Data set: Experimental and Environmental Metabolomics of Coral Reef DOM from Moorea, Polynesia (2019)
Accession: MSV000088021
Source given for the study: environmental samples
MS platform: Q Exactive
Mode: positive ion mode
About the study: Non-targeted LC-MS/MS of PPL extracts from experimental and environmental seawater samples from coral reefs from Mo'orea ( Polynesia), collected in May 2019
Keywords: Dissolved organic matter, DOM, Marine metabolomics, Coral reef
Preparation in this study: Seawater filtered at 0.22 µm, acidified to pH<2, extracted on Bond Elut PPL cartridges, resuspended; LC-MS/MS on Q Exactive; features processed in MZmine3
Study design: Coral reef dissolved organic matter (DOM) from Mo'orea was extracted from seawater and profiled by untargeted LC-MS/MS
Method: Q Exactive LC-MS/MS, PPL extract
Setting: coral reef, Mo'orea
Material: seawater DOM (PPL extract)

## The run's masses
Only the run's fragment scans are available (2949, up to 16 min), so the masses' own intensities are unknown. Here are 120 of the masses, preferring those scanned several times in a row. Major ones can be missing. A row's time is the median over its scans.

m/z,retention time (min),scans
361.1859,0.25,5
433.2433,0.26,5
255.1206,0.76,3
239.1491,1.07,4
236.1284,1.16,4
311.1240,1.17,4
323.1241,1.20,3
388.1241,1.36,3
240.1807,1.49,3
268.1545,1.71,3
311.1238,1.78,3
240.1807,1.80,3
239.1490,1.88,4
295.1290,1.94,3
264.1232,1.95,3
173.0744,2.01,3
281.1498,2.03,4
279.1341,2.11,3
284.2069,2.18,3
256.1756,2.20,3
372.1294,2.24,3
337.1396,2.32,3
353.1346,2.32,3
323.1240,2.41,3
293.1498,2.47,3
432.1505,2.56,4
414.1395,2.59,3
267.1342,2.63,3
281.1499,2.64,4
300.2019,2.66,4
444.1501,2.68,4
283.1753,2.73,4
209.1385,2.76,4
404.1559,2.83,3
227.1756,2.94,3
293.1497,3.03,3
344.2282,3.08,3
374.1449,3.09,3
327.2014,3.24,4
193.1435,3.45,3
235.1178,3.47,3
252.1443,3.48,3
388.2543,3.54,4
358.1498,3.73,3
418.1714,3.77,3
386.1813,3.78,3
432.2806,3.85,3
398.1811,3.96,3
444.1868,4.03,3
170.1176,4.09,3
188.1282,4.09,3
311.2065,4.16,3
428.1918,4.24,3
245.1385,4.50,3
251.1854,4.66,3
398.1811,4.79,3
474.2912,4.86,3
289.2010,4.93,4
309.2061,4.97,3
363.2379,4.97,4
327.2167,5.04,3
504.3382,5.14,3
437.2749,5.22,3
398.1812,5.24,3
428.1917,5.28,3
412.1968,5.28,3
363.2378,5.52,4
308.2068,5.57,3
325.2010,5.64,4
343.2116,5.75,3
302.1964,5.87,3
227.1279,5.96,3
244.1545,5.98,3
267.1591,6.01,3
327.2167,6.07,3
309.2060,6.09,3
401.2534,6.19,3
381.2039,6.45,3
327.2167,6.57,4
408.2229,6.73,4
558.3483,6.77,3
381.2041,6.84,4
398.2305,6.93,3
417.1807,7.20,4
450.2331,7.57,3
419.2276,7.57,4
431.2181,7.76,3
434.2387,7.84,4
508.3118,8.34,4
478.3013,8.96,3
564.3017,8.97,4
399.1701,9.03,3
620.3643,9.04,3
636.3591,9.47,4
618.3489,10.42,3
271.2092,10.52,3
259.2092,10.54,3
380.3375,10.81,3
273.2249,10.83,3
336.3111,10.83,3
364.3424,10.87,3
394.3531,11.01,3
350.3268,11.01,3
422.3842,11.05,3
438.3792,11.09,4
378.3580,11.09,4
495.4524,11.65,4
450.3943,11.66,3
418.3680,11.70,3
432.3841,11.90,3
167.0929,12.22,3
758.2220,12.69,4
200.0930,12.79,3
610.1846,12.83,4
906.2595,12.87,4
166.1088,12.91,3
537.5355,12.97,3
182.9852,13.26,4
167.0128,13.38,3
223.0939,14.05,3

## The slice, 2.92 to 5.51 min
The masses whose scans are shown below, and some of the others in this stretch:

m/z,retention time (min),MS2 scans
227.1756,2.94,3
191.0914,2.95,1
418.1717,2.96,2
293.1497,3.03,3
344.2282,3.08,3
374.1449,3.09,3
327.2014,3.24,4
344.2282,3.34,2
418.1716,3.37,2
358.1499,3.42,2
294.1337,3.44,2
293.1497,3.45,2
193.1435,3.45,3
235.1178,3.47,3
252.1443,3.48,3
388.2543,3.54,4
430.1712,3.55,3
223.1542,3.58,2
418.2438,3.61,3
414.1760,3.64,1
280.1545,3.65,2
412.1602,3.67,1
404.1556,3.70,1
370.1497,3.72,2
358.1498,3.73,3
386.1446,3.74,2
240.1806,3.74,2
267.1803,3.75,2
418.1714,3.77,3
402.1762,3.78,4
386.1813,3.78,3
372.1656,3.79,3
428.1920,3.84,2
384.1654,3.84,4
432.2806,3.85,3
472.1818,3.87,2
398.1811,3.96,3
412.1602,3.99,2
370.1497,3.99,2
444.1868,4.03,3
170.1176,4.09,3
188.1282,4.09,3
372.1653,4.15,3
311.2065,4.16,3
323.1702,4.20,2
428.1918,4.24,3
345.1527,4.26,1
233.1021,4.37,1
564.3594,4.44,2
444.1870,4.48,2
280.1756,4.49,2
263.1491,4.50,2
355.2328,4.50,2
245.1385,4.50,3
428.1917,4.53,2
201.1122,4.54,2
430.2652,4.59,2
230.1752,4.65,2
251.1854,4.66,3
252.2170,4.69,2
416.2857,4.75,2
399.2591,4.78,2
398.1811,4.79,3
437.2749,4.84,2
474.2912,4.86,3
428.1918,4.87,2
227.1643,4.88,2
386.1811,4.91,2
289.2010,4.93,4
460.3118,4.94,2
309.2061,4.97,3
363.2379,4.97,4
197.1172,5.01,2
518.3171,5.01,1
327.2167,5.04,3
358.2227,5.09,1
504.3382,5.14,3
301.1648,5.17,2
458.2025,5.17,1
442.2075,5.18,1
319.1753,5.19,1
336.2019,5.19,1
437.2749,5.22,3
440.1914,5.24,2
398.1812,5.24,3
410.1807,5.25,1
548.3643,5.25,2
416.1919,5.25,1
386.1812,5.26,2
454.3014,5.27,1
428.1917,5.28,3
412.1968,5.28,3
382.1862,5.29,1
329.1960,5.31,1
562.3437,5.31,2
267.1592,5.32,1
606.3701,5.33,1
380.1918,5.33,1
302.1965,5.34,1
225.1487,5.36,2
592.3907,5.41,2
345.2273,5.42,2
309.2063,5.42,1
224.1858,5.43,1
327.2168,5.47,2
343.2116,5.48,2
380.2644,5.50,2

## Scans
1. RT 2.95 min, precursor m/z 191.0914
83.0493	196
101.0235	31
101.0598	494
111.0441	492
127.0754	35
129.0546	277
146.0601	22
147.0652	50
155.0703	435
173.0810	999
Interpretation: The ion is C8H15O5+. Estimated probability 1.00.
Fragment ions: 83.0493 = C5H7O+; 101.0598 = C5H9O2+ (loss of C3H6O3); 111.0441 = C6H7O2+; 147.0652 = C6H11O4+ (loss of C2H4O); 155.0703 = C8H11O3+ (loss of 2 H2O); 173.0810 = C8H13O4+ (loss of H2O)

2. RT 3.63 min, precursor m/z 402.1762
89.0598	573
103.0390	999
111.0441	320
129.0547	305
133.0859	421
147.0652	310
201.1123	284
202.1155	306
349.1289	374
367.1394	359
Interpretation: C18H28NO9+; most likely C18H24O9 as [M+NH4]+. No structure assigned. Estimated probability 0.85.
Fragment ions: 89.0598 = C4H9O2+; 103.0390 = C4H7O3+; 111.0441 = C6H7O2+; 133.0859 = C6H13O3+; 147.0652 = C6H11O4+; 201.1123 = C10H17O4+; 349.1289 = C18H21O7+ (loss of 2 H2O + NH3); 367.1394 = C18H23O8+ (loss of H2O + NH3)

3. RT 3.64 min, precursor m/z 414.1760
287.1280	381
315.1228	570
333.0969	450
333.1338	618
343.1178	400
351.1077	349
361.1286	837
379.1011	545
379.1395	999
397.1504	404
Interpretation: C19H28NO9+; most likely C19H24O9 as [M+NH4]+. No structure assigned. Estimated probability 0.99.
Fragment ions: 287.1280 = C17H19O4+; 315.1228 = C18H19O5+; 333.0969 = C17H17O7+; 333.1338 = C18H21O6+; 343.1178 = C19H19O6+; 351.1077 = C17H19O8+; 361.1286 = C19H21O7+ (loss of 2 H2O + NH3); 379.1395 = C19H23O8+ (loss of H2O + NH3); 397.1504 = C19H25O9+ (loss of NH3)

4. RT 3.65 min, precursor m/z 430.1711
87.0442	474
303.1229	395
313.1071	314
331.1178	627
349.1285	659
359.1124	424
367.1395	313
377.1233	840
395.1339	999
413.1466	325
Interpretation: C19H28NO10+; most likely C19H24O10 as [M+NH4]+. No structure assigned. Estimated probability 0.97.
Fragment ions: 87.0442 = C4H7O2+; 303.1229 = C17H19O5+; 313.1071 = C18H17O5+; 331.1178 = C18H19O6+; 349.1285 = C18H21O7+; 359.1124 = C19H19O7+; 367.1395 = C18H23O8+ (loss of CH5NO2); 377.1233 = C19H21O8+ (loss of 2 H2O + NH3); 395.1339 = C19H23O9+ (loss of H2O + NH3)

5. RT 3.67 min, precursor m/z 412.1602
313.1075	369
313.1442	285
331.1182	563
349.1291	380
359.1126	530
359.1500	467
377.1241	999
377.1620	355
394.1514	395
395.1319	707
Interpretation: C19H26NO9+; most likely C19H22O9 as [M+NH4]+. No structure assigned. Estimated probability 0.91.
Fragment ions: 313.1075 = C18H17O5+; 331.1182 = C18H19O6+; 349.1291 = C18H21O7+ (loss of CH5NO2); 359.1126 = C19H19O7+ (loss of 2 H2O + NH3); 377.1241 = C19H21O8+ (loss of H2O + NH3)

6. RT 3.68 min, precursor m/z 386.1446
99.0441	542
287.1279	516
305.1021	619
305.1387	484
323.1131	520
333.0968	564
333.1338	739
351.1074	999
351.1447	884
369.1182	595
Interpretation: C17H24NO9+; most likely C17H20O9 as [M+NH4]+. No structure assigned. Estimated probability 0.95.
Fragment ions: 99.0441 = C5H7O2+; 305.1021 = C16H17O6+; 323.1131 = C16H19O7+ (loss of CH5NO2); 333.0968 = C17H17O7+ (loss of 2 H2O + NH3); 351.1074 = C17H19O8+ (loss of H2O + NH3); 369.1182 = C17H21O9+ (loss of NH3)

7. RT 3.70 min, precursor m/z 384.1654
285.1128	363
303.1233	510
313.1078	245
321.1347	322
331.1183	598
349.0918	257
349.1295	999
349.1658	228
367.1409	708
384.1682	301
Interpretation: C18H26NO8+; most likely C18H22O8 as [M+NH4]+. No structure assigned. Estimated probability 0.99.
Fragment ions: 285.1128 = C17H17O4+; 303.1233 = C17H19O5+; 313.1078 = C18H17O5+; 331.1183 = C18H19O6+ (loss of 2 H2O + NH3); 349.1295 = C18H21O7+ (loss of H2O + NH3); 384.1682 = precursor

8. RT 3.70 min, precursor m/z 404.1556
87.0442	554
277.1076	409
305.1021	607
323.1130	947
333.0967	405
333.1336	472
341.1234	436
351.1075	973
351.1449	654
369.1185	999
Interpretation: C17H26NO10+; most likely C17H22O10 as [M+NH4]+. No structure assigned. Estimated probability 0.95.
Fragment ions: 87.0442 = C4H7O2+; 277.1076 = C15H17O5+; 305.1021 = C16H17O6+; 323.1130 = C16H19O7+; 333.0967 = C17H17O7+; 341.1234 = C16H21O8+ (loss of CH5NO2); 351.1075 = C17H19O8+ (loss of 2 H2O + NH3); 369.1185 = C17H21O9+ (loss of H2O + NH3)

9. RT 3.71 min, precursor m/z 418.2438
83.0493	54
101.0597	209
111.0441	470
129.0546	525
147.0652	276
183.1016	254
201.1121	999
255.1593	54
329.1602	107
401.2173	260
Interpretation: The ion is C20H36NO8+. Estimated probability 1.00.
Fragment ions: 83.0493 = C5H7O+; 101.0597 = C5H9O2+; 111.0441 = C6H7O2+; 147.0652 = C6H11O4+; 183.1016 = C10H15O3+; 201.1121 = C10H17O4+; 255.1593 = C14H23O4+; 329.1602 = C16H25O7+ (loss of C4H11NO); 401.2173 = C20H33O8+ (loss of NH3)

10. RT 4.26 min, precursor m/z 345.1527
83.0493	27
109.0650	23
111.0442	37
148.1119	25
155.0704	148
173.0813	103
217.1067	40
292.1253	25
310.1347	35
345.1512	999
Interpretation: The ion is C14H26NaO8+. Another ion of the same compound would help confirm this. Estimated probability 0.95.
Fragment ions: 83.0493 = C5H7O+; 109.0650 = C7H9O+; 111.0442 = C6H7O2+; 155.0704 = C8H11O3+; 173.0813 = C8H13O4+; 217.1067 = C10H17O5+; 345.1512 = precursor

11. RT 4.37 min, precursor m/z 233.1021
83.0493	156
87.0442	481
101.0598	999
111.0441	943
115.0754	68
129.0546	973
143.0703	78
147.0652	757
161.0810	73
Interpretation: C10H17O6+; most likely C10H16O6 as [M+H]+. No structure assigned. Estimated probability 0.96.
Structure candidates for C10H16O6 [M+H]+, most likely first: 6-(3-carboxypropoxy)-6-oxohexanoic acid, O=C(O)CCCCC(=O)OCCCC(=O)O: 0.21; 3-ethyl-2,2-dihydroxy-1,4-dioxecane-5,10-dione, CCC1OC(=O)CCCCC(=O)OC1(O)O: 0.04; 2,2-dihydroxy-1,6-dioxacyclododecane-7,12-dione, O=C1CCCCC(=O)OC(O)(O)CCCO1: 0.03; other: 0.72
Fragment ions: 83.0493 = C5H7O+; 87.0442 = C4H7O2+; 101.0598 = C5H9O2+; 111.0441 = C6H7O2+; 115.0754 = C6H11O2+; 143.0703 = C7H11O3+ (loss of C3H6O3); 147.0652 = C6H11O4+ (loss of C4H6O2); 161.0810 = C7H13O4+ (loss of C3H4O2)

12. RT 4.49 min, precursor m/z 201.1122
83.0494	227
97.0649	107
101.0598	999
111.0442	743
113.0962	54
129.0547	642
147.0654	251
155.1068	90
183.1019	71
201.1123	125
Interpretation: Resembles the [M+H]+ spectrum of adipic acid (O=C(O)CCCCC(=O)O, m/z 147.0652); the precursor differs by +C4H6. That gives C10H16O4 ([M+H]+). The formula is firmer than the structure.
Fragment ions: 83.0494 = C5H7O+; 101.0598 = C5H9O2+; 111.0442 = C6H7O2+ (loss of C4H10O2); 113.0962 = C7H13O+ (loss of C3H4O3); 147.0654 = C6H11O4+ (loss of C4H6); 155.1068 = C9H15O2+ (loss of CH2O2); 183.1019 = C10H15O3+ (loss of H2O); 201.1123 = precursor

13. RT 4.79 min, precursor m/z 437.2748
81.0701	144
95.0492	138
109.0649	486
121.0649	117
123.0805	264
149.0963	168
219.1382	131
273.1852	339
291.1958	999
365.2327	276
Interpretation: C21H41O9+; most likely C21H40O9 as [M+H]+. No structure assigned. Estimated probability 0.98.
Fragment ions: 81.0701 = C6H9+; 95.0492 = C6H7O+; 109.0649 = C7H9O+; 121.0649 = C8H9O+; 123.0805 = C8H11O+; 149.0963 = C10H13O+; 219.1382 = C14H19O2+; 273.1852 = C18H25O2+; 291.1958 = C18H27O3+; 365.2327 = C21H33O5+

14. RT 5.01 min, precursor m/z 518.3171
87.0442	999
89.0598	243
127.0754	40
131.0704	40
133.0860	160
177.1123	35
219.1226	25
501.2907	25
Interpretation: Level 3: related to the [M+NH4]+ ion of undecaethylene glycol, OCCOCCOCCOCCOCCOCCOCCOCCOCCOCCOCCO, with -H2 (-2.0157 Da). So [M+NH4]+ of C22H44O12. The formula is firmer than the structure.
Fragment ions: 87.0442 = C4H7O2+; 89.0598 = C4H9O2+; 131.0704 = C6H11O3+; 133.0860 = C6H13O3+; 177.1123 = C8H17O4+; 219.1226 = C10H19O5+; 501.2907 = C22H45O12+ (loss of NH3)

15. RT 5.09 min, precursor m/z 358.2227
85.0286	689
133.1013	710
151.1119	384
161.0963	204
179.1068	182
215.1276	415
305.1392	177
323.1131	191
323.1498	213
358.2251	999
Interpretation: [M+H]+ of CAR 11:2;O2, C18H31NO6 (rule-based lipid annotation). Only the carbons, unsaturation and extra oxygens of the chain are known.
Fragment ions: 85.0286 = C4H5O2+; 133.1013 = C10H13+; 151.1119 = C10H15O+; 161.0963 = C11H13O+; 179.1068 = C11H15O2+; 215.1276 = C11H19O4+; 358.2251 = precursor

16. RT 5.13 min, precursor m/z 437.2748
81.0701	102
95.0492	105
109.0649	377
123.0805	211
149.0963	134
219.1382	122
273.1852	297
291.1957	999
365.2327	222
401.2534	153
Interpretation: C21H41O9+; most likely C21H40O9 as [M+H]+. No structure assigned. Estimated probability 0.98.
Fragment ions: 81.0701 = C6H9+; 95.0492 = C6H7O+; 109.0649 = C7H9O+; 123.0805 = C8H11O+; 149.0963 = C10H13O+; 219.1382 = C14H19O2+; 273.1852 = C18H25O2+; 291.1957 = C18H27O3+; 365.2327 = C21H33O5+; 401.2534 = C21H37O7+ (loss of 2 H2O)

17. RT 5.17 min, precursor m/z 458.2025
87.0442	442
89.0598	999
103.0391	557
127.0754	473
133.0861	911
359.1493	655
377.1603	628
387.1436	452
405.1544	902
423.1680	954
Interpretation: C21H32NO10+; most likely C21H28O10 as [M+NH4]+. No structure assigned. Estimated probability 0.94.
Fragment ions: 87.0442 = C4H7O2+; 89.0598 = C4H9O2+; 103.0391 = C4H7O3+; 127.0754 = C7H11O2+; 133.0861 = C6H13O3+; 359.1493 = C20H23O6+; 377.1603 = C20H25O7+; 387.1436 = C21H23O7+; 405.1544 = C21H25O8+ (loss of 2 H2O + NH3)

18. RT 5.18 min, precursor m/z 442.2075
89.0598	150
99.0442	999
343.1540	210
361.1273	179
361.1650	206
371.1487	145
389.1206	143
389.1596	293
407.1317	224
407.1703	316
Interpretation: C21H32NO9+; most likely C21H28O9 as [M+NH4]+. No structure assigned. Estimated probability 0.97.
Fragment ions: 89.0598 = C4H9O2+; 99.0442 = C5H7O2+; 343.1540 = C20H23O5+; 361.1650 = C20H25O6+; 371.1487 = C21H23O6+; 389.1596 = C21H25O7+ (loss of 2 H2O + NH3); 407.1703 = C21H27O8+ (loss of H2O + NH3)

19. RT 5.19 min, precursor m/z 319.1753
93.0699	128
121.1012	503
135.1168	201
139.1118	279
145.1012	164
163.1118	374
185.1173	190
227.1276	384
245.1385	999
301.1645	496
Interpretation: C15H27O7+; most likely C15H26O7 as [M+H]+. No structure assigned. Estimated probability 0.99.
Fragment ions: 93.0699 = C7H9+; 121.1012 = C9H13+; 135.1168 = C10H15+; 139.1118 = C9H15O+; 145.1012 = C11H13+; 163.1118 = C11H15O+; 185.1173 = C10H17O3+; 227.1276 = C12H19O4+ (loss of C3H8O3); 245.1385 = C12H21O5+ (loss of C3H6O2); 301.1645 = C15H25O6+ (loss of H2O)

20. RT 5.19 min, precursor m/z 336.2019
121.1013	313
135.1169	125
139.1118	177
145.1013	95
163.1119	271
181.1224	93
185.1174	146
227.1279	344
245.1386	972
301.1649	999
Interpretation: Comes out with scan 19, and together they fit one molecule, C15H26O7, as [M+H]+ there and [M+NH4]+ here. So this ion is probably C15H30NO7+.
Fragment ions: 121.1013 = C9H13+; 135.1169 = C10H15+; 139.1118 = C9H15O+; 145.1013 = C11H13+; 163.1119 = C11H15O+; 181.1224 = C11H17O2+; 185.1174 = C10H17O3+; 227.1279 = C12H19O4+; 245.1386 = C12H21O5+ (loss of C3H9NO2); 301.1649 = C15H25O6+ (loss of H2O + NH3)

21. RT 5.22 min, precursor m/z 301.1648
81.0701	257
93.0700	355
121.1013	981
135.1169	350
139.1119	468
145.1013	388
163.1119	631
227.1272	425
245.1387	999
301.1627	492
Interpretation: Comes out with scan 19, and together they fit one molecule, C15H26O7, as [M+H]+ there and [M+H-H2O]+ here. From this scan alone: Mass differences fit C6H10O5 to 139.1119, C6H12O6 to 121.1013. Fragments with one fitting formula: 163.1119 C11H15O+, 139.1119 C9H15O+, 135.1169 C10H15+, 121.1013 C9H13+, 93.0700 C7H9+, 81.0701 C6H9+.

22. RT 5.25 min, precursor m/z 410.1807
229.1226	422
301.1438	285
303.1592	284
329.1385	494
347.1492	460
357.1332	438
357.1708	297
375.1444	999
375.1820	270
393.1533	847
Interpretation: C20H28NO8+; most likely C20H24O8 as [M+NH4]+. No structure assigned. Estimated probability 0.94.
Fragment ions: 229.1226 = C15H17O2+; 301.1438 = C18H21O4+; 303.1592 = C18H23O4+; 329.1385 = C19H21O5+; 347.1492 = C19H23O6+ (loss of CH5NO2); 357.1332 = C20H21O6+ (loss of 2 H2O + NH3); 375.1444 = C20H23O7+ (loss of H2O + NH3)

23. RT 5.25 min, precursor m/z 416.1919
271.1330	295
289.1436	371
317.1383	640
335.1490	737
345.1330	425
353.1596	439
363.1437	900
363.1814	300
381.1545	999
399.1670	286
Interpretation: C19H30NO9+; most likely C19H26O9 as [M+NH4]+. No structure assigned. Estimated probability 0.90.
Fragment ions: 271.1330 = C17H19O3+; 289.1436 = C17H21O4+; 317.1383 = C18H21O5+; 335.1490 = C18H23O6+; 345.1330 = C19H21O6+; 353.1596 = C18H25O7+ (loss of CH5NO2); 363.1437 = C19H23O7+ (loss of 2 H2O + NH3); 381.1545 = C19H25O8+ (loss of H2O + NH3)

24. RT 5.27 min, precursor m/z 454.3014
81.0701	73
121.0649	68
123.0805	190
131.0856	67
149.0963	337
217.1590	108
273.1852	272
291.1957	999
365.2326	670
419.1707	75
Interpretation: Appears at about the same time as scan 16, and the two masses fit one molecule, C21H40O9, as [M+H]+ there and [M+NH4]+ here. That would make the ion C21H44NO9+.
Fragment ions: 81.0701 = C6H9+; 121.0649 = C8H9O+; 123.0805 = C8H11O+; 131.0856 = C10H11+; 149.0963 = C10H13O+; 217.1590 = C15H21O+; 291.1957 = C18H27O3+; 365.2326 = C21H33O5+

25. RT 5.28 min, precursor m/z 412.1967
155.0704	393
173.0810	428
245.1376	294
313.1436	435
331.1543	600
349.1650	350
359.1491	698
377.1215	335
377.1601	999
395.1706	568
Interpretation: C20H30NO8+; most likely C20H26O8 as [M+NH4]+. No structure assigned. Estimated probability 0.95.
Fragment ions: 155.0704 = C8H11O3+; 173.0810 = C8H13O4+; 245.1376 = C12H21O5+; 313.1436 = C19H21O4+; 331.1543 = C19H23O5+; 349.1650 = C19H25O6+ (loss of CH5NO2); 359.1491 = C20H23O6+ (loss of 2 H2O + NH3); 377.1601 = C20H25O7+ (loss of H2O + NH3); 395.1706 = C20H27O8+ (loss of NH3)

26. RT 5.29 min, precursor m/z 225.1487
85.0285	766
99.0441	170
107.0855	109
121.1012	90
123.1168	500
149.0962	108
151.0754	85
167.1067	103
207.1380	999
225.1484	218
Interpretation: C13H21O3+; most likely C13H20O3 as [M+H]+. No structure assigned. Estimated probability 0.95.
Fragment ions: 85.0285 = C4H5O2+; 99.0441 = C5H7O2+; 107.0855 = C8H11+; 121.1012 = C9H13+; 123.1168 = C9H15+; 149.0962 = C10H13O+ (loss of C3H8O2); 151.0754 = C9H11O2+ (loss of C4H10O); 167.1067 = C10H15O2+ (loss of C3H6O); 207.1380 = C13H19O2+ (loss of H2O); 225.1484 = precursor

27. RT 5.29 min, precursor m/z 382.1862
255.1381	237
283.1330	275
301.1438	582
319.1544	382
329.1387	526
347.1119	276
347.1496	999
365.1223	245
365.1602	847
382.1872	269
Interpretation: The ion is C19H28NO7+. Estimated probability 1.00.
Fragment ions: 255.1381 = C17H19O2+; 283.1330 = C18H19O3+; 301.1438 = C18H21O4+; 319.1544 = C18H23O5+ (loss of CH5NO2); 329.1387 = C19H21O5+ (loss of 2 H2O + NH3); 347.1496 = C19H23O6+ (loss of H2O + NH3); 365.1602 = C19H25O7+ (loss of NH3); 382.1872 = precursor

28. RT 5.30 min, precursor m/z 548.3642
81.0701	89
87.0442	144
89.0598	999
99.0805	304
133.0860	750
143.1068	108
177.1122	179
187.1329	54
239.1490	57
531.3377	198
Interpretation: C24H54NO12+; most likely C24H50O12 as [M+NH4]+. No structure assigned. Estimated probability 0.99. Class: Organooxygen compounds.
Fragment ions: 81.0701 = C6H9+; 87.0442 = C4H7O2+; 89.0598 = C4H9O2+; 99.0805 = C6H11O+; 133.0860 = C6H13O3+; 143.1068 = C8H15O2+; 177.1122 = C8H17O4+; 187.1329 = C10H19O3+; 239.1490 = C10H23O6+; 531.3377 = C24H51O12+ (loss of NH3)

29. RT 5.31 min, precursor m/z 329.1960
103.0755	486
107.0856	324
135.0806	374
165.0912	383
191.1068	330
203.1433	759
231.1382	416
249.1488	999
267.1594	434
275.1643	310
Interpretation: The ion is C17H29O6+. Estimated probability 0.99.
Fragment ions: 103.0755 = C5H11O2+; 107.0856 = C8H11+; 135.0806 = C9H11O+; 165.0912 = C10H13O2+; 203.1433 = C14H19O+; 231.1382 = C15H19O2+; 249.1488 = C15H21O3+; 267.1594 = C15H23O4+ (loss of C2H6O2); 275.1643 = C17H23O3+ (loss of 3 H2O)

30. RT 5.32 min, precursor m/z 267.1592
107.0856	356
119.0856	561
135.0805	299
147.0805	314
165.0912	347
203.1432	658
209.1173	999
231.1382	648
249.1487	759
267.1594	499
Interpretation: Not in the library, but it fragments like parthenolide (C=C1C(=O)OC2C1CCC(C)=CCCC1(C)OC21) offset by +18.0106 = +H2O. That gives C15H23O4+. Most simply water added: a hydrated form, or a less dehydrated ion of the same compound, position undetermined. The link is tentative.
Fragment ions: 107.0856 = C8H11+; 119.0856 = C9H11+; 135.0805 = C9H11O+; 147.0805 = C10H11O+; 165.0912 = C10H13O2+; 203.1432 = C14H19O+ (loss of CH2O2 + H2O); 209.1173 = C12H17O3+ (loss of C3H6O); 231.1382 = C15H19O2+ (loss of 2 H2O); 249.1487 = C15H21O3+ (loss of H2O); 267.1594 = precursor

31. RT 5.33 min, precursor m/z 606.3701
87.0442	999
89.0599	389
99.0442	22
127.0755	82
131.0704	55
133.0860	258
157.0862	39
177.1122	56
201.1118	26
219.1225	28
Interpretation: C26H56NO14+; most likely C26H52O14 as [M+NH4]+. No structure assigned. Estimated probability 0.99.
Structure candidates for C26H52O14 [M+NH4]+, most likely first: CC(=O)OCCOCCOCCOCCOCCOCCOCCOCCOCCOCCOCCOCCO (in silico): 0.23; other: 0.77
Fragment ions: 87.0442 = C4H7O2+; 89.0599 = C4H9O2+; 127.0755 = C7H11O2+; 131.0704 = C6H11O3+; 133.0860 = C6H13O3+; 177.1122 = C8H17O4+

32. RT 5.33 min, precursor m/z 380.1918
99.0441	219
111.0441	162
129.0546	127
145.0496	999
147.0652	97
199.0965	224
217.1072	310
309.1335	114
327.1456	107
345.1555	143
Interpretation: C16H30NO9+; most likely C16H26O9 as [M+NH4]+. No structure assigned. Estimated probability 0.99.
Fragment ions: 99.0441 = C5H7O2+; 111.0441 = C6H7O2+; 145.0496 = C6H9O4+; 147.0652 = C6H11O4+; 199.0965 = C10H15O4+; 217.1072 = C10H17O5+; 309.1335 = C16H21O6+; 345.1555 = C16H25O8+ (loss of H2O + NH3)

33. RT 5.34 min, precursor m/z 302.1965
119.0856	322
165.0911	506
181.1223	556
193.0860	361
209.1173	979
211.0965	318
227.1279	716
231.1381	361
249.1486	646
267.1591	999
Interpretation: C15H28NO5+; most likely C15H24O5 as [M+NH4]+. No structure assigned. Estimated probability 0.96.
Fragment ions: 119.0856 = C9H11+; 165.0911 = C10H13O2+; 181.1223 = C11H17O2+; 209.1173 = C12H17O3+; 227.1279 = C12H19O4+ (loss of C3H9NO); 231.1381 = C15H19O2+; 249.1486 = C15H21O3+ (loss of 2 H2O + NH3); 267.1591 = C15H23O4+ (loss of H2O + NH3)

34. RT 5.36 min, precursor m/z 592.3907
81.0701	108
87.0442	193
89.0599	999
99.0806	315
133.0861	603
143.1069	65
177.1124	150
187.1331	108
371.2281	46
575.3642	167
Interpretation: C26H58NO13+; most likely C26H54O13 as [M+NH4]+. No structure assigned. Estimated probability 0.99. Class: Organooxygen compounds.
Fragment ions: 81.0701 = C6H9+; 87.0442 = C4H7O2+; 89.0599 = C4H9O2+; 99.0806 = C6H11O+; 133.0861 = C6H13O3+; 143.1069 = C8H15O2+; 177.1124 = C8H17O4+; 187.1331 = C10H19O3+; 371.2281 = C16H35O9+; 575.3642 = C26H55O13+ (loss of NH3)

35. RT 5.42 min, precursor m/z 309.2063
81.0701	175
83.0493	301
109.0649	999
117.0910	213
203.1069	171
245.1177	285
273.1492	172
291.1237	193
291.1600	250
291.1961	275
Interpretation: The ion is C18H29O4+. Estimated probability 0.97.
Fragment ions: 81.0701 = C6H9+; 83.0493 = C5H7O+; 109.0649 = C7H9O+; 117.0910 = C6H13O2+; 291.1961 = C18H27O3+ (loss of H2O)

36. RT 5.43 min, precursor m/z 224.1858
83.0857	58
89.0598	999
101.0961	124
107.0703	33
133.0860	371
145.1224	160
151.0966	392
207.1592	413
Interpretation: [M+NH4]+ of C10H22O4: Triethylene glycol monobutyl ether, CCCCOCCOCCOCCO. Estimated probability 0.96. Class: Organooxygen compounds.
Structure candidates for C10H22O4 [M+NH4]+, most likely first: Triethylene glycol monobutyl ether, CCCCOCCOCCOCCO: 0.96; other: 0.04
Fragment ions: 83.0857 = C6H11+; 89.0598 = C4H9O2+; 101.0961 = C6H13O+; 145.1224 = C8H17O2+; 151.0966 = C6H15O4+ (loss of C4H11N); 207.1592 = C10H23O4+ (loss of NH3)

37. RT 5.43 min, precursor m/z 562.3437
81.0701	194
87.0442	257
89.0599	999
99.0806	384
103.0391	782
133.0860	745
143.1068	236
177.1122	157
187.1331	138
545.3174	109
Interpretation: C24H52NO13+; most likely C24H48O13 as [M+NH4]+. No structure assigned. Estimated probability 1.00.
Fragment ions: 81.0701 = C6H9+; 87.0442 = C4H7O2+; 89.0599 = C4H9O2+; 99.0806 = C6H11O+; 103.0391 = C4H7O3+; 133.0860 = C6H13O3+; 143.1068 = C8H15O2+; 177.1122 = C8H17O4+; 187.1331 = C10H19O3+; 545.3174 = C24H49O13+ (loss of NH3)

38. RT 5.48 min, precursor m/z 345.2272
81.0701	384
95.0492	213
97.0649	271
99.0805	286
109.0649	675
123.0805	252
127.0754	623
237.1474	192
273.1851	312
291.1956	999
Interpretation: C18H33O6+; most likely C18H32O6 as [M+H]+. No structure assigned. Estimated probability 0.91.
Fragment ions: 81.0701 = C6H9+; 95.0492 = C6H7O+; 97.0649 = C6H9O+; 99.0805 = C6H11O+; 109.0649 = C7H9O+; 123.0805 = C8H11O+; 127.0754 = C7H11O2+; 273.1851 = C18H25O2+; 291.1956 = C18H27O3+ (loss of 3 H2O)

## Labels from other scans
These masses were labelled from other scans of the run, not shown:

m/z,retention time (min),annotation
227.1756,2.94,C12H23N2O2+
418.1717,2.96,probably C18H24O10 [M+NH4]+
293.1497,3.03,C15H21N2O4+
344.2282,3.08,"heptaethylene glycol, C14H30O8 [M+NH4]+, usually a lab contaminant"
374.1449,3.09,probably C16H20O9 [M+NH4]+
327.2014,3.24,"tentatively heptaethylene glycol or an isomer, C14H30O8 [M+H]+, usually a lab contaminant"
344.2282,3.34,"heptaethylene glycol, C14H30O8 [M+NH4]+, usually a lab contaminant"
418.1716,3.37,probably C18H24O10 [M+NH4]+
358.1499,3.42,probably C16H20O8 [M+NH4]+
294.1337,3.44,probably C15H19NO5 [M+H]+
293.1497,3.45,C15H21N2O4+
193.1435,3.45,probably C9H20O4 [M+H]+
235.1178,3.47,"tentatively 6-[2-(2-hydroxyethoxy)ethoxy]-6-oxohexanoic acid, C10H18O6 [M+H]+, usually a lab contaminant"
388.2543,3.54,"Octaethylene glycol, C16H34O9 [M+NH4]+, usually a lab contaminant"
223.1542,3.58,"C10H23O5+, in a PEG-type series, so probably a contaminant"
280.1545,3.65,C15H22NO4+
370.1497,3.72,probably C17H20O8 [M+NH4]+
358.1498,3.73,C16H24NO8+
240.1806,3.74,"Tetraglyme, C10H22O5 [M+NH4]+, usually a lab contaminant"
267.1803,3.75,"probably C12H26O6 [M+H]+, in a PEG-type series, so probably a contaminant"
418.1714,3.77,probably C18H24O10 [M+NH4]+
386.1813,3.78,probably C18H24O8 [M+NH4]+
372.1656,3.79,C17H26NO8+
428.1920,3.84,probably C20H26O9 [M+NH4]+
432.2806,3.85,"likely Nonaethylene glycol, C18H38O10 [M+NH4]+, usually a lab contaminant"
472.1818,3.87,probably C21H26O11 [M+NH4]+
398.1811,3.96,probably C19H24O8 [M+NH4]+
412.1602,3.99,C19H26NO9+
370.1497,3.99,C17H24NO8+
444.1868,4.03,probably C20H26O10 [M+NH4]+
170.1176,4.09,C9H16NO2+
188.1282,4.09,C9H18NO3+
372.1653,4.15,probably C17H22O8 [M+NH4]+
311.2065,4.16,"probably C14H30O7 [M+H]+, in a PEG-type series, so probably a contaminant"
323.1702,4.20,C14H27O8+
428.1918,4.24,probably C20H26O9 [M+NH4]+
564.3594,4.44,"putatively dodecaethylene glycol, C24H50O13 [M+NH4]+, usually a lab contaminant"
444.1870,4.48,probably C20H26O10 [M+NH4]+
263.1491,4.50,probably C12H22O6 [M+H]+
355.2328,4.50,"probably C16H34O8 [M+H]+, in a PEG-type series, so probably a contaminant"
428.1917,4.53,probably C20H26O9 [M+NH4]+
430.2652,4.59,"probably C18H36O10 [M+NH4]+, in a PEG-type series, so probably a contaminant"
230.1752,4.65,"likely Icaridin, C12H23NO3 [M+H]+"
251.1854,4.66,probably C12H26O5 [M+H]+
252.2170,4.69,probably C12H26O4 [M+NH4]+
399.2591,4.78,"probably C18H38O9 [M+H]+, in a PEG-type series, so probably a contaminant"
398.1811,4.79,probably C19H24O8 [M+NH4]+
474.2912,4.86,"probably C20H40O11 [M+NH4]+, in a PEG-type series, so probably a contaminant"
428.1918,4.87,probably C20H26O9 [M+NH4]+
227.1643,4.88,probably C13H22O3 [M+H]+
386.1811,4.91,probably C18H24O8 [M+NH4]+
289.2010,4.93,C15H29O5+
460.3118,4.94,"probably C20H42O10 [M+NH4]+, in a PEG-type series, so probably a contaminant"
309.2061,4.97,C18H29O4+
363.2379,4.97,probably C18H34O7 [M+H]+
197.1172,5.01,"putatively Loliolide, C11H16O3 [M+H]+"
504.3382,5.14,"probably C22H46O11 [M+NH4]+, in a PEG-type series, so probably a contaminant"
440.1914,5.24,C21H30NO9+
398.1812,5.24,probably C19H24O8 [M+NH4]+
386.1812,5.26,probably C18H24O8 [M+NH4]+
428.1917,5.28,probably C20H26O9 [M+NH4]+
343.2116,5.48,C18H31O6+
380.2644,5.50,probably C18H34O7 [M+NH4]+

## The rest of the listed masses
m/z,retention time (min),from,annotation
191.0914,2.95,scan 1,C8H15O5+
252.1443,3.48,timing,"probably [M+NH4]+ of the molecule that gives 235.1178 (C10H18O6), usually a lab contaminant"
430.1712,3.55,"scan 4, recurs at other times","probably C19H24O10 [M+NH4]+ (perhaps background, or a peak's tail)"
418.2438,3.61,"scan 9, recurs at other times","C20H36NO8+ (perhaps background, or a peak's tail)"
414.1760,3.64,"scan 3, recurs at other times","probably C19H24O9 [M+NH4]+ (perhaps background, or a peak's tail)"
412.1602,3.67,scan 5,probably C19H22O9 [M+NH4]+
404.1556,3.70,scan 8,probably C17H22O10 [M+NH4]+
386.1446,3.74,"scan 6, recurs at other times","probably C17H20O9 [M+NH4]+ (perhaps background, or a peak's tail)"
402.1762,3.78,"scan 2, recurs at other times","probably C18H24O9 [M+NH4]+ (perhaps background, or a peak's tail)"
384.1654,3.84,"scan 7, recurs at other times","probably C18H22O8 [M+NH4]+ (perhaps background, or a peak's tail)"
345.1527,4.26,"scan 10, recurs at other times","probably C14H26NaO8+ (perhaps background, or a peak's tail)"
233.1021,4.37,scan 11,probably C10H16O6 [M+H]+
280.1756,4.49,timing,probably [M+NH4]+ of the molecule that gives 263.1491 (C12H22O6)
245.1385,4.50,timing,probably [M+H-H2O]+ of the molecule that gives 263.1491 (C12H22O6)
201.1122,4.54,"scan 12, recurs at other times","probably C10H16O4 [M+H]+ (perhaps background, or a peak's tail)"
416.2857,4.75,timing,"probably [M+NH4]+ of the molecule that gives 399.2591 (C18H38O9), in a PEG-type series, so probably a contaminant"
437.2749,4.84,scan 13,probably C21H40O9 [M+H]+
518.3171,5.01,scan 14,"probably C22H44O12 [M+NH4]+, in a PEG-type series, so probably a contaminant"
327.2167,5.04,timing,probably [M+H-2H2O]+ of the molecule that gives 363.2379 (C18H34O7)
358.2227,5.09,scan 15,"CAR 11:2;O2, C18H31NO6 [M+H]+"
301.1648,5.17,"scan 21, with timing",probably [M+H-H2O]+ of the molecule that gives 319.1753 (C15H26O7)
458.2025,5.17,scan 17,probably C21H28O10 [M+NH4]+
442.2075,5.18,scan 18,probably C21H28O9 [M+NH4]+
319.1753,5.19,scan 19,probably C15H26O7 [M+H]+
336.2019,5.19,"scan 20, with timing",probably [M+NH4]+ of the molecule that gives 319.1753 (C15H26O7)
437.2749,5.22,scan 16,probably C21H40O9 [M+H]+
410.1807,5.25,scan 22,probably C20H24O8 [M+NH4]+
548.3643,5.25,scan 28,"probably C24H50O12 [M+NH4]+, in a PEG-type series, so probably a contaminant"
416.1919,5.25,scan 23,probably C19H26O9 [M+NH4]+
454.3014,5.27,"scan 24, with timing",probably [M+NH4]+ of the molecule that gives 437.2749 (C21H40O9)
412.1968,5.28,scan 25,probably C20H26O8 [M+NH4]+
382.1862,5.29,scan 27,C19H28NO7+
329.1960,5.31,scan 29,C17H29O6+
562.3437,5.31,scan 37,"probably C24H48O13 [M+NH4]+, in a PEG-type series, so probably a contaminant"
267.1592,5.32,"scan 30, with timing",probably [M+H-H2O]+ of the molecule that gives 302.1965 (C15H24O5)
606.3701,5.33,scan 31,"probably C26H52O14 [M+NH4]+, in a PEG-type series, so probably a contaminant"
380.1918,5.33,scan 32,probably C16H26O9 [M+NH4]+
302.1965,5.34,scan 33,probably C15H24O5 [M+NH4]+
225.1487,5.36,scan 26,probably C13H20O3 [M+H]+
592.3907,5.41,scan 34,"probably C26H54O13 [M+NH4]+, in a PEG-type series, so probably a contaminant"
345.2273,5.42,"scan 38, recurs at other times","probably C18H32O6 [M+H]+ (perhaps background, or a peak's tail)"
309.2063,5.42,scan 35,C18H29O4+
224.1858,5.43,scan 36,"Triethylene glycol monobutyl ether, C10H22O4 [M+NH4]+, usually a lab contaminant"
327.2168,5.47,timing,probably [M+H-2H2O]+ of the molecule that gives 380.2644 (C18H34O7)

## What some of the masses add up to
- At 3.47 min, 2 masses probably come from one molecule, tentatively 6-[2-(2-hydroxyethoxy)ethoxy]-6-oxohexanoic acid (C10H18O6), usually a lab contaminant: 235.1178 [M+H]+ and 252.1443 [M+NH4]+.
- At 4.50 min, 3 masses probably come from one molecule, C12H22O6: 263.1491 [M+H]+, 280.1756 [M+NH4]+ and 245.1385 [M+H-H2O]+.
- At 4.78 min, 2 masses probably come from one molecule, C18H38O9, in a PEG-type series, so probably a contaminant: 399.2591 [M+H]+ and 416.2857 [M+NH4]+.
- At 4.97 min, 2 masses probably come from one molecule, C18H34O7: 363.2379 [M+H]+ and 327.2167 [M+H-2H2O]+.
- At 5.19 min, 3 masses probably come from one molecule, C15H26O7: 319.1753 [M+H]+, 336.2019 [M+NH4]+ and 301.1648 [M+H-H2O]+.
- At 5.22 min, 2 masses probably come from one molecule, C21H40O9: 437.2749 [M+H]+ and 454.3014 [M+NH4]+.
- At 5.34 min, 2 masses probably come from one molecule, C15H24O5: 302.1965 [M+NH4]+ and 267.1592 [M+H-H2O]+.
- At 5.50 min, 2 masses probably come from one molecule, C18H34O7: 380.2644 [M+NH4]+ and 327.2168 [M+H-2H2O]+.